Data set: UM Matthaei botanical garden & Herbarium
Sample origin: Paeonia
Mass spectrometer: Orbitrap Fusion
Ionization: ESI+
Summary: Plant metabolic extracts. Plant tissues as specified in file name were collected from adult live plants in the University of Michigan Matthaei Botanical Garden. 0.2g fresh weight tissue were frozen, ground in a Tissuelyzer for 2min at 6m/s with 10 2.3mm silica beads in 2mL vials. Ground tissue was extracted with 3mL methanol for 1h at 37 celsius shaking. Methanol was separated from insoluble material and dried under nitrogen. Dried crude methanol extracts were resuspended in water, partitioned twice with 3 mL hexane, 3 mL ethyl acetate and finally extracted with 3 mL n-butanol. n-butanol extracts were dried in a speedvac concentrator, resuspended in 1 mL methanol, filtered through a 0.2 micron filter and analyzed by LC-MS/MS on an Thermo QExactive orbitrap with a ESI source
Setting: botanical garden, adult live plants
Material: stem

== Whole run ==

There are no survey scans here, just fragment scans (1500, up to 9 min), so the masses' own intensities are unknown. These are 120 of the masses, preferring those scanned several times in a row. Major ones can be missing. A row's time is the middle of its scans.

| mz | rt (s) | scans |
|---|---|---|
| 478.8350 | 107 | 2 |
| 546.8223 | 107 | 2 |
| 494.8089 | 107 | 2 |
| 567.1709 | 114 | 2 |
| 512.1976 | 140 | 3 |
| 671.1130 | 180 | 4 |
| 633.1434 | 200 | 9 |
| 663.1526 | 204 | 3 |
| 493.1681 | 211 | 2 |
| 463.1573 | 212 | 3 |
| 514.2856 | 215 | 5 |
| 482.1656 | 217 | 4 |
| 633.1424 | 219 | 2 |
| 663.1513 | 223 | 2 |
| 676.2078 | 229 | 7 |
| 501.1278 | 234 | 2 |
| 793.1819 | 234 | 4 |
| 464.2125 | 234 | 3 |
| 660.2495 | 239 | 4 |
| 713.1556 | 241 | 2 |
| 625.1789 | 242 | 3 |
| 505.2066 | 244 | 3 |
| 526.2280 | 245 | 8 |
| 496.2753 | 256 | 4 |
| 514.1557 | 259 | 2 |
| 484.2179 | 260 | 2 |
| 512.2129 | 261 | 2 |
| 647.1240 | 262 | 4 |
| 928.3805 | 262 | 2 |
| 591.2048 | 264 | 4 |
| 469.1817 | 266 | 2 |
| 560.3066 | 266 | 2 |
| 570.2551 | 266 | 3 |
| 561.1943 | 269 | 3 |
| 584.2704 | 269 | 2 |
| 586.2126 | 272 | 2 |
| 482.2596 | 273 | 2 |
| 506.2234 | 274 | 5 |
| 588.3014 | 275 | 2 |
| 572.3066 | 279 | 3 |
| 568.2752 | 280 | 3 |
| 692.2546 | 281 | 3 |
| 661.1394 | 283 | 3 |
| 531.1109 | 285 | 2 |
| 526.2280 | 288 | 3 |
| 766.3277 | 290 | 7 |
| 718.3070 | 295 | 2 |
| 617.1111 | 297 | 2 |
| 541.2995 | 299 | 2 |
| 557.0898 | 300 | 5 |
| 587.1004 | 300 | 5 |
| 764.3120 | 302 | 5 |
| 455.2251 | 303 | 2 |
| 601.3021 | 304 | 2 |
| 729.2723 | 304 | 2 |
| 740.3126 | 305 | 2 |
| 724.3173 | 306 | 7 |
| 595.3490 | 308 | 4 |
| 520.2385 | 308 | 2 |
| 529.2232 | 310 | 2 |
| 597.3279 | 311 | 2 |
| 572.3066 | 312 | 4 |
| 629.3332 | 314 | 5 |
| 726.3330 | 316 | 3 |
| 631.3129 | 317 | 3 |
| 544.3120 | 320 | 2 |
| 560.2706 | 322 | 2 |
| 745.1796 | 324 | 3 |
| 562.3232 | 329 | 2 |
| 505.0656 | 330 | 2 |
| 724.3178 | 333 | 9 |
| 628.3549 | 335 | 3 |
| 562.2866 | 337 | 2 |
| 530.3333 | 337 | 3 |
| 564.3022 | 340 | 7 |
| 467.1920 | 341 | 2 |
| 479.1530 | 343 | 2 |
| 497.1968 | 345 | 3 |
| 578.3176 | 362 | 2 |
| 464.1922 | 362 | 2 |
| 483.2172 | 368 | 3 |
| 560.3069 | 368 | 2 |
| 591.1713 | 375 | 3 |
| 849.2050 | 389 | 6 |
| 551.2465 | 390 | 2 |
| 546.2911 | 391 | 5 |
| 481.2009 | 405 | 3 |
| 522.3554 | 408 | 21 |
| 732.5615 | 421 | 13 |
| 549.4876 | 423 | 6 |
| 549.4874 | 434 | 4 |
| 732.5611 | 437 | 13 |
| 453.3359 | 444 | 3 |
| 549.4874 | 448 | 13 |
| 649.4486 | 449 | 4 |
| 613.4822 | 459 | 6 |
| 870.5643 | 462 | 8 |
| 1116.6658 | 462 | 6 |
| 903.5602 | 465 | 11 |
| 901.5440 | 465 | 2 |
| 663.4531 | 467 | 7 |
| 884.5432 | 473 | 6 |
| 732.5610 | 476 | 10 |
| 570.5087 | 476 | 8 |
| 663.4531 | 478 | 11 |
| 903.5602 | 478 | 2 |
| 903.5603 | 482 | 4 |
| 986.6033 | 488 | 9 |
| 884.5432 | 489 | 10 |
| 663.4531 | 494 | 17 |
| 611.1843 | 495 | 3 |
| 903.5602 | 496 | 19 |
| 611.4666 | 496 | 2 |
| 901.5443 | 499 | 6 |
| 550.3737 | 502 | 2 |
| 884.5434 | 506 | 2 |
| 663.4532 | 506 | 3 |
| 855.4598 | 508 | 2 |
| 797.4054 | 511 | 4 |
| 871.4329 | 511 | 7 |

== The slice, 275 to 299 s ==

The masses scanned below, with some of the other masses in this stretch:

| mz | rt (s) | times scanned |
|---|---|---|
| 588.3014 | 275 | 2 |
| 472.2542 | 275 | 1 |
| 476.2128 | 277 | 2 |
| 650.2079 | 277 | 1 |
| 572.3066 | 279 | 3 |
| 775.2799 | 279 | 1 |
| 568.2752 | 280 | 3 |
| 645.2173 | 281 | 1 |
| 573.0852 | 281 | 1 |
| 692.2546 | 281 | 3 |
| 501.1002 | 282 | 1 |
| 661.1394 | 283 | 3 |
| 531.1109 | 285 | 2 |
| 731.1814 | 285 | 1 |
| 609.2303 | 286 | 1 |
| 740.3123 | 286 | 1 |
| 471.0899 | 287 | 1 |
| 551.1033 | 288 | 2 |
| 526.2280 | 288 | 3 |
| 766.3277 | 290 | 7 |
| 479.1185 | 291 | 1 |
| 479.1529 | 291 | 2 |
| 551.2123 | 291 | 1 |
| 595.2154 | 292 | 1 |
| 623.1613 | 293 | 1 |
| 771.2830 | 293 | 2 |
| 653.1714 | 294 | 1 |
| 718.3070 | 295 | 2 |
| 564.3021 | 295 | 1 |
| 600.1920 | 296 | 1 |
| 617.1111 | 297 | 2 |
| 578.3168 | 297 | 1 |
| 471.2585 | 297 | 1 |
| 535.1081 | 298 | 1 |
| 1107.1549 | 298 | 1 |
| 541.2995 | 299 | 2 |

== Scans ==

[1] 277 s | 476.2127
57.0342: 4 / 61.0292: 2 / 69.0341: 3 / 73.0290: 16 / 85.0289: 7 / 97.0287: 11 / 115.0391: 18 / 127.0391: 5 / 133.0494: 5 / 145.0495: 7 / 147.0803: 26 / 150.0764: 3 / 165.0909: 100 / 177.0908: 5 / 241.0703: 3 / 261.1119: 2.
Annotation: Ion C21H34NO11+, likely [M+NH4]+ of C21H30O11; structure open. (p = 0.96). Class: Organooxygen compounds.
Chance of each structure for C21H30O11 [M+NH4]+:
- Gein, C=CCc1ccc(OC2OC(COC3OCC(O)C(O)C3O)C(O)C(O)C2O)c(OC)c1, p=0.44
- other, p=0.56
Fragment ions:
- 177.0908 = C11H13O2+
- 165.0909 = C10H13O2+
- 147.0803 = C10H11O+
- 145.0495 = C6H9O4+
- 133.0494 = C5H9O4+
- 127.0391 = C6H7O3+
- 115.0391 = C5H7O3+
- 97.0287 = C5H5O2+
- 85.0289 = C4H5O2+
- 73.0290 = C3H5O2+
- 57.0342 = C3H5O+

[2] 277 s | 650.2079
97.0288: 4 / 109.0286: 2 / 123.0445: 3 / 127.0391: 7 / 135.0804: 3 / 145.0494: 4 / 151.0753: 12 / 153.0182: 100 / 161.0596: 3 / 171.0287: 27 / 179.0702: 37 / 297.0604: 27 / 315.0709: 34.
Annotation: C30H32O15, seen as [M+NH4]+. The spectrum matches Galloylpaeoniflorin, CC12CC3(O)OC(O1)C1(COC(=O)c4ccccc4)C3CC21OC1OC(COC(=O)c2cc(O)c(O)c(O)c2)C(O)C(O)C1O (MSI level 2). Stereochemistry is not determined. Class: Lipids and lipid-like molecules > Prenol lipids.
Fragment ions:
- 315.0709 = C13H15O9+
- 297.0604 = C13H13O8+
- 179.0702 = C10H11O3+
- 171.0287 = C7H7O5+
- 153.0182 = C7H5O4+
- 151.0753 = C9H11O2+
- 145.0494 = C6H9O4+
- 127.0391 = C6H7O3+

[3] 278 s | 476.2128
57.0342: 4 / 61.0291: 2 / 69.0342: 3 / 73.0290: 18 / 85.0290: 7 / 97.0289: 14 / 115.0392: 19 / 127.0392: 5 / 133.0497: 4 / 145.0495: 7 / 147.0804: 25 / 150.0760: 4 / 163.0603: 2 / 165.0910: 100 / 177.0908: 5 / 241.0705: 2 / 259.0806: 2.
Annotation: Ion C21H34NO11+, likely [M+NH4]+ of C21H30O11; structure open. (p = 0.96). Class: Organooxygen compounds.
Chance of each structure for C21H30O11 [M+NH4]+:
- Gein, C=CCc1ccc(OC2OC(COC3OCC(O)C(O)C3O)C(O)C(O)C2O)c(OC)c1, p=0.44
- other, p=0.56
Fragment ions:
- 177.0908 = C11H13O2+
- 165.0910 = C10H13O2+
- 147.0804 = C10H11O+
- 145.0495 = C6H9O4+
- 133.0497 = C5H9O4+
- 127.0392 = C6H7O3+
- 115.0392 = C5H7O3+
- 97.0289 = C5H5O2+
- 85.0290 = C4H5O2+
- 73.0290 = C3H5O2+

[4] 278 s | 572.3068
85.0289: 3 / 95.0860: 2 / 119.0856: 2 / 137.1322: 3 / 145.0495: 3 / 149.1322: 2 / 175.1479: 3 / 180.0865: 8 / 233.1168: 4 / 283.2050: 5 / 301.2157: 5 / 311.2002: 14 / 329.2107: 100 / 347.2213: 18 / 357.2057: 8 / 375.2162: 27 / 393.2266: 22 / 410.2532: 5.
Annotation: Ion C28H46NO11+, likely [M+NH4]+ of C28H42O11; structure open. (p = 0.98).
Fragment ions:
- 410.2532 = C22H36NO6+
- 393.2266 = C22H33O6+
- 375.2162 = C22H31O5+
- 347.2213 = C21H31O4+
- 329.2107 = C21H29O3+
- 311.2002 = C21H27O2+
- 301.2157 = C20H29O2+
- 283.2050 = C20H27O+
- 180.0865 = C6H14NO5+

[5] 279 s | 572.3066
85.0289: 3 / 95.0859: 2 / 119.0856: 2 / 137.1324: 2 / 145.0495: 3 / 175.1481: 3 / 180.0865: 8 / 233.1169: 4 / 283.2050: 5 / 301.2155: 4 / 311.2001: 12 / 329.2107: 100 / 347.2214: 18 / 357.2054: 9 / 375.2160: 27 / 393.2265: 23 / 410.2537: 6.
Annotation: Ion C28H46NO11+, likely [M+NH4]+ of C28H42O11; structure open. (p = 0.98).
Fragment ions:
- 410.2537 = C22H36NO6+
- 393.2265 = C22H33O6+
- 375.2160 = C22H31O5+
- 347.2214 = C21H31O4+
- 329.2107 = C21H29O3+
- 311.2001 = C21H27O2+
- 283.2050 = C20H27O+
- 233.1169 = C14H17O3+
- 180.0865 = C6H14NO5+

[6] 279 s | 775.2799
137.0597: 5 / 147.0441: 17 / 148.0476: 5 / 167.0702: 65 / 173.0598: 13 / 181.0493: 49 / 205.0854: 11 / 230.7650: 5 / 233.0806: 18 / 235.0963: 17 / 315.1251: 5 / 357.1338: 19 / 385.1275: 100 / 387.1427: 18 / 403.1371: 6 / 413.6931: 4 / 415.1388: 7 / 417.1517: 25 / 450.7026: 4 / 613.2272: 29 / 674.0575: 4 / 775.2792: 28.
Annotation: The ion is C38H47O17+. (p = 0.97). Class: Lignan glycosides.
Fragment ions:
- 775.2792 = C38H47O17+ precursor
- 613.2272 = C32H37O12+
- 415.1388 = C22H23O8+
- 403.1371 = C21H23O8+
- 387.1427 = C21H23O7+
- 385.1275 = C21H21O7+
- 357.1338 = C20H21O6+
- 235.0963 = C13H15O4+
- 233.0806 = C13H13O4+
- 205.0854 = C12H13O3+
- 181.0493 = C9H9O4+
- 173.0598 = C11H9O2+
- 167.0702 = C9H11O3+
- 147.0441 = C9H7O2+
- 137.0597 = C8H9O2+

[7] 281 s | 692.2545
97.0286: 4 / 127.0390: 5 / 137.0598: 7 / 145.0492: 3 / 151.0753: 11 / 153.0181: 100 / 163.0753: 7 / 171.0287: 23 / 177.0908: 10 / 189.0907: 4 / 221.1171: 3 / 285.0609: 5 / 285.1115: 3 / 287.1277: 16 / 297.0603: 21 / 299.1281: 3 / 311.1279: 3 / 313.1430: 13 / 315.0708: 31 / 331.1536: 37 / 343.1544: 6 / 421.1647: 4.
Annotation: Ion C33H42NO15+, likely [M+NH4]+ of C33H38O15; structure open. (p = 0.99). Class: 2-arylbenzofuran flavonoids.
Fragment ions:
- 421.1647 = C25H25O6+
- 343.1544 = C20H23O5+
- 331.1536 = C19H23O5+
- 315.0708 = C13H15O9+
- 313.1430 = C19H21O4+
- 297.0603 = C13H13O8+
- 287.1277 = C17H19O4+
- 285.0609 = C12H13O8+
- 189.0907 = C12H13O2+
- 177.0908 = C11H13O2+
- 171.0287 = C7H7O5+
- 163.0753 = C10H11O2+
- 153.0181 = C7H5O4+
- 151.0753 = C9H11O2+
- 137.0598 = C8H9O2+
- 127.0390 = C6H7O3+
- 97.0286 = C5H5O2+

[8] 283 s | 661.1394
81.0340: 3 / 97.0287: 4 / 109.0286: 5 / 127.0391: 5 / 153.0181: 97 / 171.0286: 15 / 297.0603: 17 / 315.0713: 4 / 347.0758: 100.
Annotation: The ion is C30H29O17+. (p = 0.98). Class: Flavonoids.
Fragment ions:
- 347.0758 = C17H15O8+
- 297.0603 = C13H13O8+
- 171.0286 = C7H7O5+
- 153.0181 = C7H5O4+
- 127.0391 = C6H7O3+
- 109.0286 = C6H5O2+
- 97.0287 = C5H5O2+

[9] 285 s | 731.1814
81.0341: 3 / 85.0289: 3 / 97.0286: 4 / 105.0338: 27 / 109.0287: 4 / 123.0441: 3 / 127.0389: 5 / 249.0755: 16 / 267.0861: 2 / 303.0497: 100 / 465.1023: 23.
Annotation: Ion C34H35O18+, likely [M+H]+ of C34H34O18; structure open. (p = 0.97). Class: Flavonoids.
Fragment ions:
- 465.1023 = C21H21O12+
- 303.0497 = C15H11O7+
- 249.0755 = C13H13O5+
- 127.0389 = C6H7O3+
- 109.0287 = C6H5O2+
- 105.0338 = C7H5O+

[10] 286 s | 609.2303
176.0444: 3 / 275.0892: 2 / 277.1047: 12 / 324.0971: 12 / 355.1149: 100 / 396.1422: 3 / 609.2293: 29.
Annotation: Ion C31H38NaO11+, likely [M+Na]+ of C31H38O11; structure open. (p = 0.97).
Fragment ions:
- 609.2293 = C31H38NaO11+ precursor
- 355.1149 = C18H20NaO6+
- 324.0971 = C17H17NaO5+•
- 277.1047 = C13H18NaO5+

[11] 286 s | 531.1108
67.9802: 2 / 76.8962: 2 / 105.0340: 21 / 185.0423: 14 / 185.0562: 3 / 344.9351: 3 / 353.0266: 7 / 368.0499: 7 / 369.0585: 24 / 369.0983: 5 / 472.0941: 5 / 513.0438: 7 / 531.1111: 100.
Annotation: [M+Na]+ of C23H24O13; a weak lead is Syringetin-3-O-glucoside, COc1cc(-c2oc3cc(O)cc(O)c3c(=O)c2OC2OC(CO)C(O)C(O)C2O)cc(OC)c1O or something close to it. This scan alone may not settle the call. (p = 0.63).
Chance of each structure for C23H24O13 [M+Na]+:
- Syringetin-3-O-glucoside, COc1cc(-c2oc3cc(O)cc(O)c3c(=O)c2OC2OC(CO)C(O)C(O)C2O)cc(OC)c1O, p=0.15
- COc1cc2oc(-c3ccc(O)c(O)c3)c(OC)c(=O)c2c(O)c1OC1OC(CO)C(O)C(O)C1O, p=0.03
- other, p=0.82
Fragment ions:
- 531.1111 = C23H24NaO13+ precursor
- 369.0983 = C20H17O7+
- 369.0585 = C17H14NaO8+
- 368.0499 = C17H13NaO8+•
- 353.0266 = C16H10NaO8+
- 185.0423 = C6H10NaO5+
- 105.0340 = C7H5O+

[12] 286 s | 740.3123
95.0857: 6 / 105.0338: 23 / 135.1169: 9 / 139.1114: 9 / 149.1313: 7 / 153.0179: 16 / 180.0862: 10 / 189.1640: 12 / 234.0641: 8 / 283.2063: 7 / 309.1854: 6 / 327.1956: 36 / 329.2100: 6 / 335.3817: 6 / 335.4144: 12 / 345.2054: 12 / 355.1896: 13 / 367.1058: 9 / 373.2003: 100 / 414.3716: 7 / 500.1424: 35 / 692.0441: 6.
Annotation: Tentative composition C35H50NO16+. (p = 0.59).
Fragment ions:
- 500.1424 = C21H26NO13+
- 373.2003 = C22H29O5+
- 355.1896 = C22H27O4+
- 345.2054 = C21H29O4+
- 329.2100 = C21H29O3+
- 327.1956 = C21H27O3+
- 309.1854 = C21H25O2+
- 283.2063 = C20H27O+
- 189.1640 = C14H21+
- 180.0862 = C6H14NO5+
- 153.0179 = C7H5O4+
- 139.1114 = C9H15O+
- 135.1169 = C10H15+
- 105.0338 = C7H5O+
- 95.0857 = C7H11+

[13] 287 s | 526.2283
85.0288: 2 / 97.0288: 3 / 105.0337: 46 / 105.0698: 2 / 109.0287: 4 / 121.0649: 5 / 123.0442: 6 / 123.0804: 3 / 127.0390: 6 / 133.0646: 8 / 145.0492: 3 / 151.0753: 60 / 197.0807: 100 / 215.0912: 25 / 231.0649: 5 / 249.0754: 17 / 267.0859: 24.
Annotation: Ion C25H36NO11+, likely [M+NH4]+ of C25H32O11; structure open. (p = 0.92). Class: Prenol lipids.
Fragment ions:
- 267.0859 = C13H15O6+
- 249.0754 = C13H13O5+
- 231.0649 = C13H11O4+
- 215.0912 = C10H15O5+
- 197.0807 = C10H13O4+
- 151.0753 = C9H11O2+
- 133.0646 = C9H9O+
- 127.0390 = C6H7O3+
- 123.0442 = C7H7O2+
- 121.0649 = C8H9O+
- 109.0287 = C6H5O2+
- 105.0337 = C7H5O+

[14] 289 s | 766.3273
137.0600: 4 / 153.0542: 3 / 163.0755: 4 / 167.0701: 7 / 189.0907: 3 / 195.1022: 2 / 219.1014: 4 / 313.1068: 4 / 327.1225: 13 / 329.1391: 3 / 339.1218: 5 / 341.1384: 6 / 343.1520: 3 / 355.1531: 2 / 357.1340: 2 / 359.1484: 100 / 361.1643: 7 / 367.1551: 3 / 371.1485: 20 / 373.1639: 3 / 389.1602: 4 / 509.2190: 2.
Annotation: Ion C37H52NO16+, likely [M+NH4]+ of C37H48O16; structure open. (p = 0.97). Class: 2-arylbenzofuran flavonoids.
Fragment ions:
- 371.1485 = C21H23O6+
- 361.1643 = C20H25O6+
- 359.1484 = C20H23O6+
- 341.1384 = C20H21O5+
- 339.1218 = C20H19O5+
- 327.1225 = C19H19O5+
- 167.0701 = C9H11O3+

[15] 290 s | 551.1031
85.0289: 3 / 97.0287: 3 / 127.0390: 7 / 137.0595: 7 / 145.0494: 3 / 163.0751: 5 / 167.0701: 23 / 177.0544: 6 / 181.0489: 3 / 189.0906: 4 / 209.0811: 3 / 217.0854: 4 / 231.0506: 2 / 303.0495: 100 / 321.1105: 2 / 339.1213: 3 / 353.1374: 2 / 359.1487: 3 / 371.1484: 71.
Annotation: [M+H]+ of C24H22O15; a weak lead is Quercetin 3-O-malonylglucoside, O=C(O)CC(=O)OCC1OC(Oc2c(-c3ccc(O)c(O)c3)oc3cc(O)cc(O)c3c2=O)C(O)C(O)C1O or something close to it. (p = 0.53). Class: Flavonoids.
Chance of each structure for C24H22O15 [M+H]+:
- Quercetin 3-O-malonylglucoside, O=C(O)CC(=O)OCC1OC(Oc2c(-c3ccc(O)c(O)c3)oc3cc(O)cc(O)c3c2=O)C(O)C(O)C1O, p=0.32
- other, p=0.68
Fragment ions:
- 303.0495 = C15H11O7+
- 217.0854 = C13H13O3+
- 189.0906 = C12H13O2+
- 177.0544 = C10H9O3+
- 167.0701 = C9H11O3+
- 163.0751 = C10H11O2+
- 137.0595 = C8H9O2+
- 127.0390 = C6H7O3+

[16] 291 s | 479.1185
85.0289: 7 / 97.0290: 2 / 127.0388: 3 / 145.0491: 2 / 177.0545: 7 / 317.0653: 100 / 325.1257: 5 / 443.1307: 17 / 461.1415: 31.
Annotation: The ion is C22H23O12+. (p = 1.00). Class: Flavonoids.
Fragment ions:
- 317.0653 = C16H13O7+
- 177.0545 = C10H9O3+
- 85.0289 = C4H5O2+

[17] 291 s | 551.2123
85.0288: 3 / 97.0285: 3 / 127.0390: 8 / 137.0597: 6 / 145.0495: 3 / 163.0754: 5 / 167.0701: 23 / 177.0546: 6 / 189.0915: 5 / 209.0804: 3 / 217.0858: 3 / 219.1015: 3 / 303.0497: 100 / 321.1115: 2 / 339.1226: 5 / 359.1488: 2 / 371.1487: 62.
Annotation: Ion C27H35O12+, likely [M+H]+ of C27H34O12; structure open. (p = 0.70).
Fragment ions:
- 371.1487 = C21H23O6+
- 339.1226 = C20H19O5+
- 303.0497 = C15H11O7+
- 189.0915 = C12H13O2+
- 177.0546 = C10H9O3+
- 167.0701 = C9H11O3+
- 163.0754 = C10H11O2+
- 137.0597 = C8H9O2+
- 127.0390 = C6H7O3+

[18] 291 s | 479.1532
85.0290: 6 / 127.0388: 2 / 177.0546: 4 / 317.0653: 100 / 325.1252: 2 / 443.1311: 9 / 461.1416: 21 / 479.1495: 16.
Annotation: Ion C23H27O11+, likely [M+H]+ of C23H26O11; structure open. This scan alone may not settle the call. (p = 0.72).
Fragment ions:
- 479.1495 = C23H27O11+ precursor
- 317.0653 = C16H13O7+
- 85.0290 = C4H5O2+

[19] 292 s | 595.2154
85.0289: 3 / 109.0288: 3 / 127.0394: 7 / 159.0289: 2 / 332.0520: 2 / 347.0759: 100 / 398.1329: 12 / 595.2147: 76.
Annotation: Tentative composition C30H36NaO11+. (p = 0.78).
Fragment ions:
- 595.2147 = C30H36NaO11+ precursor
- 398.1329 = C20H23NaO7+•
- 127.0394 = C6H7O3+

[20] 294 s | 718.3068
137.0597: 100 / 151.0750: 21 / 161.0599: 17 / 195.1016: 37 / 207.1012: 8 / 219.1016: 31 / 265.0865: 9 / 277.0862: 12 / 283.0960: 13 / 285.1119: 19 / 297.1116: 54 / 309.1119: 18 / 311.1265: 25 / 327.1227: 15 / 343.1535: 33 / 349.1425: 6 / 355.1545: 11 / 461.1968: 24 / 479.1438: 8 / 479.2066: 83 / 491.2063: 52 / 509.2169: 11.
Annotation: Ion C36H48NO14+, likely [M+NH4]+ of C36H44O14; structure open. (p = 0.97).
Fragment ions:
- 509.2169 = C29H33O8+
- 491.2063 = C29H31O7+
- 479.2066 = C28H31O7+
- 461.1968 = C28H29O6+
- 355.1545 = C21H23O5+
- 349.1425 = C22H21O4+
- 343.1535 = C20H23O5+
- 327.1227 = C19H19O5+
- 311.1265 = C19H19O4+
- 309.1119 = C19H17O4+
- 297.1116 = C18H17O4+
- 285.1119 = C17H17O4+
- 283.0960 = C17H15O4+
- 277.0862 = C18H13O3+
- 265.0865 = C17H13O3+
- 219.1016 = C13H15O3+
- 207.1012 = C12H15O3+
- 195.1016 = C11H15O3+
- 161.0599 = C10H9O2+
- 151.0750 = C9H11O2+
- 137.0597 = C8H9O2+

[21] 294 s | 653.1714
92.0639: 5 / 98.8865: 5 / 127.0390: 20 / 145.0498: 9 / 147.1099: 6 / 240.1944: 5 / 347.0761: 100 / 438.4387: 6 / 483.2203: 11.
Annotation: Ion C29H33O17+, likely [M+H]+ of C29H32O17; structure open. (p = 0.93).
Chance of each structure for C29H32O17 [M+H]+:
- COc1cc(-c2oc3c(OC)c(O)cc(O)c3c(=O)c2OC2OC(COC(=O)CC(C)(O)CC(=O)O)C(O)C(O)C2O)ccc1O, p=0.29
- COc1cc(-c2oc3cc(O)c(OC)c(O)c3c(=O)c2OC2OC(COC(=O)CC(C)(O)CC(=O)O)C(O)C(O)C2O)ccc1O (in silico), p=0.07
- other, p=0.64
Fragment ions:
- 347.0761 = C17H15O8+
- 145.0498 = C6H9O4+
- 127.0390 = C6H7O3+

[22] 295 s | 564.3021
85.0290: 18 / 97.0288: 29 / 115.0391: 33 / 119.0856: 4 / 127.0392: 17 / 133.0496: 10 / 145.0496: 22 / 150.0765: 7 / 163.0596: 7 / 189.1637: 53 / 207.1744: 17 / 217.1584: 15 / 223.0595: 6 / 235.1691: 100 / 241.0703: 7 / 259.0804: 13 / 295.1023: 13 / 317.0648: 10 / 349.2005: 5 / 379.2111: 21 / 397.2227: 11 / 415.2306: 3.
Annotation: Ion C26H46NO12+, likely [M+NH4]+ of C26H42O12; structure open. (p = 0.95). Class: Prenol lipids.
Fragment ions:
- 397.2227 = C21H33O7+
- 295.1023 = C11H19O9+
- 259.0804 = C11H15O7+
- 241.0703 = C11H13O6+
- 235.1691 = C15H23O2+
- 223.0595 = C11H11O5+
- 217.1584 = C15H21O+
- 207.1744 = C14H23O+
- 189.1637 = C14H21+
- 163.0596 = C6H11O5+
- 150.0765 = C5H12NO4+
- 145.0496 = C6H9O4+
- 133.0496 = C5H9O4+
- 127.0392 = C6H7O3+
- 115.0391 = C5H7O3+
- 97.0288 = C5H5O2+
- 85.0290 = C4H5O2+

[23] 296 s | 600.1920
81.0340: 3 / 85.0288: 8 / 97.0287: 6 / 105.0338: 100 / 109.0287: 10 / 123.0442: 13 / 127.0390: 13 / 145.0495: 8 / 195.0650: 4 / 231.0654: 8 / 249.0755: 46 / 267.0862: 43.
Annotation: Ion C26H34NO15+, likely [M+NH4]+ of C26H30O15; structure open. (p = 0.94). Class: Organooxygen compounds.
Fragment ions:
- 267.0862 = C13H15O6+
- 249.0755 = C13H13O5+
- 231.0654 = C13H11O4+
- 145.0495 = C6H9O4+
- 127.0390 = C6H7O3+
- 123.0442 = C7H7O2+
- 109.0287 = C6H5O2+
- 105.0338 = C7H5O+
- 97.0287 = C5H5O2+
- 85.0288 = C4H5O2+

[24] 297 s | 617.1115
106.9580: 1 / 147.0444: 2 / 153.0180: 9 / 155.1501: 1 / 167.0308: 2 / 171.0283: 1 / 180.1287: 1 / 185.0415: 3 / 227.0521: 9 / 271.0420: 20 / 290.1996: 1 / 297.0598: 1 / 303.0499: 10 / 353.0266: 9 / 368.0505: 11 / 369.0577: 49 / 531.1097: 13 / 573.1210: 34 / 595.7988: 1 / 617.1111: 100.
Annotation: Ion C26H26NaO16+, likely [M+Na]+ of C26H26O16; structure open. (p = 0.96). Class: Flavonoids.
Chance of each structure for C26H26O16 [M+Na]+:
- COc1cc(-c2oc3cc(O)cc(O)c3c(=O)c2OC2OC(COC(=O)CC(=O)O)C(O)C(O)C2O)cc(OC)c1O (in silico), p=0.14
- other, p=0.86
Fragment ions:
- 617.1111 = C26H26NaO16+ precursor
- 573.1210 = C25H26NaO14+
- 531.1097 = C23H24NaO13+
- 369.0577 = C17H14NaO8+
- 368.0505 = C17H13NaO8+•
- 353.0266 = C16H10NaO8+
- 303.0499 = C15H11O7+
- 271.0420 = C9H12NaO8+
- 227.0521 = C8H12NaO6+
- 185.0415 = C6H10NaO5+
- 167.0308 = C6H8NaO4+
- 153.0180 = C7H5O4+

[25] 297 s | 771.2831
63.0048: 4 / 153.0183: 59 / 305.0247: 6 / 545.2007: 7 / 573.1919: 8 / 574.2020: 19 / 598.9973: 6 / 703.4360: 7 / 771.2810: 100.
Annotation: Elutes with scan 14, and the two masses fit one molecule, C37H48O16, as [M+NH4]+ there and [M+Na]+ here. That would make the ion C37H48NaO16+.
Chance of each structure for C37H48O16 [M+Na]+:
- COc1cc(C(OC2OC(CO)C(O)C(O)C2O)C(CO)Oc2c(OC)cc(C3Oc4c(OC)cc(CCCO)cc4C3CO)cc2OC)ccc1O (in silico), p=0.09
- COc1cc(C(O)C(COC2OC(CO)C(O)C(O)C2O)Oc2c(OC)cc(C3Oc4c(OC)cc(CCCO)cc4C3CO)cc2OC)ccc1O (in silico), p=0.03
- other, p=0.88
Fragment ions:
- 771.2810 = C37H48NaO16+ precursor
- 574.2020 = C27H35NaO12+•
- 573.1919 = C27H34NaO12+
- 153.0183 = C7H5O4+

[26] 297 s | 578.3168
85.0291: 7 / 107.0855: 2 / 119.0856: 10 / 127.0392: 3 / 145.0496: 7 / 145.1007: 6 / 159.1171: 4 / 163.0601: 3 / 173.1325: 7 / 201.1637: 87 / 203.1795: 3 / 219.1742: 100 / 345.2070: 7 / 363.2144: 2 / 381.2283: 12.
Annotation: Ion C27H48NO12+, likely [M+NH4]+ of C27H44O12; structure open. (p = 0.94).
Fragment ions:
- 381.2283 = C21H33O6+
- 219.1742 = C15H23O+
- 201.1637 = C15H21+
- 173.1325 = C13H17+
- 145.1007 = C11H13+
- 145.0496 = C6H9O4+
- 119.0856 = C9H11+
- 85.0291 = C4H5O2+

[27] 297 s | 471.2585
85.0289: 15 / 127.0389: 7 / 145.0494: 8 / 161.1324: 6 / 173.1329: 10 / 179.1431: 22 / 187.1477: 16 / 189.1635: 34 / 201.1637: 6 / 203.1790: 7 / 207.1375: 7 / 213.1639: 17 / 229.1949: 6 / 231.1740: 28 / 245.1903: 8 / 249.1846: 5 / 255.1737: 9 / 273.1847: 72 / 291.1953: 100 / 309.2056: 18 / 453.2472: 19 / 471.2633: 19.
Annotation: The ion is C24H39O9+. (p = 0.98).
Fragment ions:
- 471.2633 = C24H39O9+ precursor
- 453.2472 = C24H37O8+
- 309.2056 = C18H29O4+
- 291.1953 = C18H27O3+
- 273.1847 = C18H25O2+
- 255.1737 = C18H23O+
- 249.1846 = C16H25O2+
- 245.1903 = C17H25O+
- 231.1740 = C16H23O+
- 229.1949 = C17H25+
- 213.1639 = C16H21+
- 207.1375 = C13H19O2+
- 203.1790 = C15H23+
- 201.1637 = C15H21+
- 189.1635 = C14H21+
- 187.1477 = C14H19+
- 179.1431 = C12H19O+
- 173.1329 = C13H17+
- 161.1324 = C12H17+
- 145.0494 = C6H9O4+
- 127.0389 = C6H7O3+
- 85.0289 = C4H5O2+

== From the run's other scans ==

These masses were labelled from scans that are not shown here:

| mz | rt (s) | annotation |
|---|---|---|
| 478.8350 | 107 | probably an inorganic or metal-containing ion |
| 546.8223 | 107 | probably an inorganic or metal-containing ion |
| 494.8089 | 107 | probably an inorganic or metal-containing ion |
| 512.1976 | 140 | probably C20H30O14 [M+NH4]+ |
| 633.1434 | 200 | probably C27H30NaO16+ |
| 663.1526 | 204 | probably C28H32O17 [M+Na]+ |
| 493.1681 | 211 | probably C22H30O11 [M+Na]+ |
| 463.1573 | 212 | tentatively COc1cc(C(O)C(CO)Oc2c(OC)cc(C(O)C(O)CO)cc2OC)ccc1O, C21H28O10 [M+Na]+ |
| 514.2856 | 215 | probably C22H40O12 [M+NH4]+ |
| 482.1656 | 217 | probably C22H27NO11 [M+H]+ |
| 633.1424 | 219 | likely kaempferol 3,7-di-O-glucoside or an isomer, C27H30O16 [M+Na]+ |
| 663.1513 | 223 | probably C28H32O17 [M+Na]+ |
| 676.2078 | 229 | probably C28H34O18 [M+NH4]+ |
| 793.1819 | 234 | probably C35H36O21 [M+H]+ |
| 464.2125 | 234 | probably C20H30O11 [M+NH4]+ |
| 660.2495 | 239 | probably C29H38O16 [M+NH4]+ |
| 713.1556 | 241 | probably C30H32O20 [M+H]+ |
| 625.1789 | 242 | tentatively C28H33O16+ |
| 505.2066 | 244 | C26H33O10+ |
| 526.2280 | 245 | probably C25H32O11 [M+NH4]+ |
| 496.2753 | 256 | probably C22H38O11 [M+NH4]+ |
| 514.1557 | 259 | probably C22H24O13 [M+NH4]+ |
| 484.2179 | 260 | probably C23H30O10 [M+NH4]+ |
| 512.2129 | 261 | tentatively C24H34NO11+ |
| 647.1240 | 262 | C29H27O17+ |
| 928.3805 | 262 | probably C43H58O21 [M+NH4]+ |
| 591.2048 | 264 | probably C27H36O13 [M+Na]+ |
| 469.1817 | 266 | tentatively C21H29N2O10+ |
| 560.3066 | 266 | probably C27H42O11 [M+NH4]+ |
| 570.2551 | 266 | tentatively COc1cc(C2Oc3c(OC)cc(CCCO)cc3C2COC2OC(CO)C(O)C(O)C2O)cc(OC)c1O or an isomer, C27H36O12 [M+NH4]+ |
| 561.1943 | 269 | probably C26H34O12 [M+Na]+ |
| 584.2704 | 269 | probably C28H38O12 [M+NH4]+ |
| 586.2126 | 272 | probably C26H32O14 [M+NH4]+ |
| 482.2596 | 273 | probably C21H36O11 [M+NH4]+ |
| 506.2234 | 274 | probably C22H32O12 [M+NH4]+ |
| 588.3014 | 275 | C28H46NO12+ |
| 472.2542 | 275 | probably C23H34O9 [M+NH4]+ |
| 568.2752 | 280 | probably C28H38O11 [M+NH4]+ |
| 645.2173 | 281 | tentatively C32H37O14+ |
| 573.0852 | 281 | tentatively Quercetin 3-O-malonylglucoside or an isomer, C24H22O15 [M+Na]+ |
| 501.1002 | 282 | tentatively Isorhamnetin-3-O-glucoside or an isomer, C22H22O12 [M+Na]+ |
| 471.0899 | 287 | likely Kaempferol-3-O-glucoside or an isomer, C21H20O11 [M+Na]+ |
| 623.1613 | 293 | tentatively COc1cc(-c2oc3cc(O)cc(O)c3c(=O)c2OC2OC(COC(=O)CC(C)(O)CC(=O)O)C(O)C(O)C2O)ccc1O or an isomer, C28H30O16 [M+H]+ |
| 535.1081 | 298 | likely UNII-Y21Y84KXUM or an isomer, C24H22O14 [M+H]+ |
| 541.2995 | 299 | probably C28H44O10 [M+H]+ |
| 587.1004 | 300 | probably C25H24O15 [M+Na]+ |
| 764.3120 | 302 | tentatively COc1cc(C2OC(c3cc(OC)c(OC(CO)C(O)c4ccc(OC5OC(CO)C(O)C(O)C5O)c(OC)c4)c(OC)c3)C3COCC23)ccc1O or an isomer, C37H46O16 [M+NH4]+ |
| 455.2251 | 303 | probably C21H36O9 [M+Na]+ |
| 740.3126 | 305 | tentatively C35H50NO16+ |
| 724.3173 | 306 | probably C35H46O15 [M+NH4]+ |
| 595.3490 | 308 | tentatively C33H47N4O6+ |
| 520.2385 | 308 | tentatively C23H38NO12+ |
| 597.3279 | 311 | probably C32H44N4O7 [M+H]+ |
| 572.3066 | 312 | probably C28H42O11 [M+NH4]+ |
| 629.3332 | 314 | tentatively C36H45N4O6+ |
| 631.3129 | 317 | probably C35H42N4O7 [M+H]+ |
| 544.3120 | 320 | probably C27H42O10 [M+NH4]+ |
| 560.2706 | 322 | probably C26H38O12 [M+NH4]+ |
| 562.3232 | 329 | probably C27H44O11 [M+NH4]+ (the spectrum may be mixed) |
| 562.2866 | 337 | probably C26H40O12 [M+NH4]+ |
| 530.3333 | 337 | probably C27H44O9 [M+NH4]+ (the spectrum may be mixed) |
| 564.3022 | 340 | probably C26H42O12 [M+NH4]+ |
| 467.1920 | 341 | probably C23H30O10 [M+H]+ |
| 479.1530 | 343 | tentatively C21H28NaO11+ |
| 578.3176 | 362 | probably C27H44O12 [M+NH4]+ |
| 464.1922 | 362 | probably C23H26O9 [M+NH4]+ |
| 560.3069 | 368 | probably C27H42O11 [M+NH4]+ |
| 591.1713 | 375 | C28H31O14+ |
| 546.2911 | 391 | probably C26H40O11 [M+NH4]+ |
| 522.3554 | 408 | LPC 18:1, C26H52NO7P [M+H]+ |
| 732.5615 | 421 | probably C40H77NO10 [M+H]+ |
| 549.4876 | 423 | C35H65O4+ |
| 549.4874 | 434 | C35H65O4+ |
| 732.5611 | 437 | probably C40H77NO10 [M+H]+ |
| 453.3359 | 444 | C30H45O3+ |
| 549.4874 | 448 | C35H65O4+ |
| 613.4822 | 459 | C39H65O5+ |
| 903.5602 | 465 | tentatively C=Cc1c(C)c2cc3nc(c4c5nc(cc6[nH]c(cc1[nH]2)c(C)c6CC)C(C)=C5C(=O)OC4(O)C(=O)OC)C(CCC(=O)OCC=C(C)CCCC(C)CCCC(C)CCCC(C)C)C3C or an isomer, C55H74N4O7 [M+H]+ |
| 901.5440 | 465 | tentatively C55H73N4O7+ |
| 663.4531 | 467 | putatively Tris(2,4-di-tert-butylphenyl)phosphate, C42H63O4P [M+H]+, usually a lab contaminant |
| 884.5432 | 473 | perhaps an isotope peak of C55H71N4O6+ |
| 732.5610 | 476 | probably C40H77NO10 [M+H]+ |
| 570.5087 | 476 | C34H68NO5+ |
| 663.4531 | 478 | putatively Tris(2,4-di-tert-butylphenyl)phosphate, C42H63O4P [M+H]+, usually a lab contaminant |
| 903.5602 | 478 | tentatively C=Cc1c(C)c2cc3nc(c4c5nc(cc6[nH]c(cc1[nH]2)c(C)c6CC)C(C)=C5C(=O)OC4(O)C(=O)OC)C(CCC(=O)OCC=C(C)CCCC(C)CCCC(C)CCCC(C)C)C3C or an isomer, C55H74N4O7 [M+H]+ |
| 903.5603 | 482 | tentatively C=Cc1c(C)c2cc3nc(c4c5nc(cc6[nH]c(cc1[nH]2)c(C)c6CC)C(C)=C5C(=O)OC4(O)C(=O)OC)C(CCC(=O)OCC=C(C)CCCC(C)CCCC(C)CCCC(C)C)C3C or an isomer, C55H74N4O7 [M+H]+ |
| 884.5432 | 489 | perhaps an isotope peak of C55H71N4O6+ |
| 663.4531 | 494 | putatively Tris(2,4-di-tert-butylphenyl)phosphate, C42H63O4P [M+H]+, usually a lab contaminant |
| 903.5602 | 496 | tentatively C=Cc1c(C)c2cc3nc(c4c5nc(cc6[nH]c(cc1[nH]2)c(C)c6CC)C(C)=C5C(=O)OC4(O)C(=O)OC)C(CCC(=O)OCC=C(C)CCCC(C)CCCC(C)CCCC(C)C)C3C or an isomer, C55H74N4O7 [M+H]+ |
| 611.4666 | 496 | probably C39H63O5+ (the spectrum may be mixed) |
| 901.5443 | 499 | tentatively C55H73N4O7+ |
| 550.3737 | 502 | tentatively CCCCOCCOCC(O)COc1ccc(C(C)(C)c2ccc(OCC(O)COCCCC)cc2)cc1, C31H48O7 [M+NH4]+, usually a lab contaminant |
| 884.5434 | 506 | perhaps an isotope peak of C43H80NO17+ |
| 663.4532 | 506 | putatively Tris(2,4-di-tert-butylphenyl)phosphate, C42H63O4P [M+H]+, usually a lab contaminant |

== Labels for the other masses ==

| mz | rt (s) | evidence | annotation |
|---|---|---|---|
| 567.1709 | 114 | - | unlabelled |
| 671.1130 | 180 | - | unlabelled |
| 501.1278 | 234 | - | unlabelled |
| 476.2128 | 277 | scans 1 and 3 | probably C21H30O11 [M+NH4]+ |
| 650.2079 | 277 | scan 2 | putatively Galloylpaeoniflorin or an isomer, C30H32O15 [M+NH4]+ |
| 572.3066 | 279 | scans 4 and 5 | probably C28H42O11 [M+NH4]+ |
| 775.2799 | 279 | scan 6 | C38H47O17+ |
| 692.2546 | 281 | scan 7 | probably C33H38O15 [M+NH4]+ |
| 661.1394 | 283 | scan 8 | C30H29O17+ |
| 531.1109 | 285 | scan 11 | tentatively Syringetin-3-O-glucoside or an isomer, C23H24O13 [M+Na]+ |
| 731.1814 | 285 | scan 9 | probably C34H34O18 [M+H]+ |
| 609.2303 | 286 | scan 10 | probably C31H38O11 [M+Na]+ |
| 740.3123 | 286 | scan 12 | tentatively C35H50NO16+ |
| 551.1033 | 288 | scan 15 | tentatively Quercetin 3-O-malonylglucoside or an isomer, C24H22O15 [M+H]+ |
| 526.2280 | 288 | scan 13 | probably C25H32O11 [M+NH4]+ |
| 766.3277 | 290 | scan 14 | probably C37H48O16 [M+NH4]+ |
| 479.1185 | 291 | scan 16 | C22H23O12+ |
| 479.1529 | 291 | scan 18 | probably C23H26O11 [M+H]+ |
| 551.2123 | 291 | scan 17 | probably C27H34O12 [M+H]+ |
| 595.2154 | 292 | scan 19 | tentatively C30H36NaO11+ |
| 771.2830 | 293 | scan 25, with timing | probably [M+Na]+ of the molecule that gives 766.3277 (C37H48O16) |
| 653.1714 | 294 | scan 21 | probably C29H32O17 [M+H]+ |
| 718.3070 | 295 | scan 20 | probably C36H44O14 [M+NH4]+ |
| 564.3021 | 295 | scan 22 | probably C26H42O12 [M+NH4]+ |
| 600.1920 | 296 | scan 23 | probably C26H30O15 [M+NH4]+ |
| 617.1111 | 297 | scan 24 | probably C26H26O16 [M+Na]+ |
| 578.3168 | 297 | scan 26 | probably C27H44O12 [M+NH4]+ |
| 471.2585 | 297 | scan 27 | C24H39O9+ |
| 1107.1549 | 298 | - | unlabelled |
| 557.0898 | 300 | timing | probably [M+Na]+ of the molecule that gives 535.1081 (likely UNII-Y21Y84KXUM or an isomer) |
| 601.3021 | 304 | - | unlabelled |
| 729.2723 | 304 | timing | probably [M+Na]+ of the molecule that gives 724.3173 (C35H46O15) |
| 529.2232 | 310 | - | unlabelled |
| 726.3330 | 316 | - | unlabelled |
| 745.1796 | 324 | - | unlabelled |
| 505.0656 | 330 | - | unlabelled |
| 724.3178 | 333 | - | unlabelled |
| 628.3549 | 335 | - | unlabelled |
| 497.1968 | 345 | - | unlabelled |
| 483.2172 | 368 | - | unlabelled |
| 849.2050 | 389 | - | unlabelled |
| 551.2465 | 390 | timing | probably [M+Na]+ of the molecule that gives 546.2911 (C26H40O11) |
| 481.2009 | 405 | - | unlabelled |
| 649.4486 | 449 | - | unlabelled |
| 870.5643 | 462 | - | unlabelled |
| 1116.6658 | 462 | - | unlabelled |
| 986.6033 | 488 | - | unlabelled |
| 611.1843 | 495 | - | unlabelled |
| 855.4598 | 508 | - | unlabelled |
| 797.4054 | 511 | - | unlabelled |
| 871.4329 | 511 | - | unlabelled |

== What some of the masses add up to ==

- At 290 s, 2 masses probably come from one molecule, C37H48O16: 766.3277 [M+NH4]+ and 771.2830 [M+Na]+.
- At 298 s, 2 masses probably come from one molecule, likely UNII-Y21Y84KXUM or an isomer (C24H22O14): 535.1081 [M+H]+ and 557.0898 [M+Na]+.
- At 306 s, 2 masses probably come from one molecule, C35H46O15: 724.3173 [M+NH4]+ and 729.2723 [M+Na]+.
- At 391 s, 2 masses probably come from one molecule, C26H40O11: 546.2911 [M+NH4]+ and 551.2465 [M+Na]+.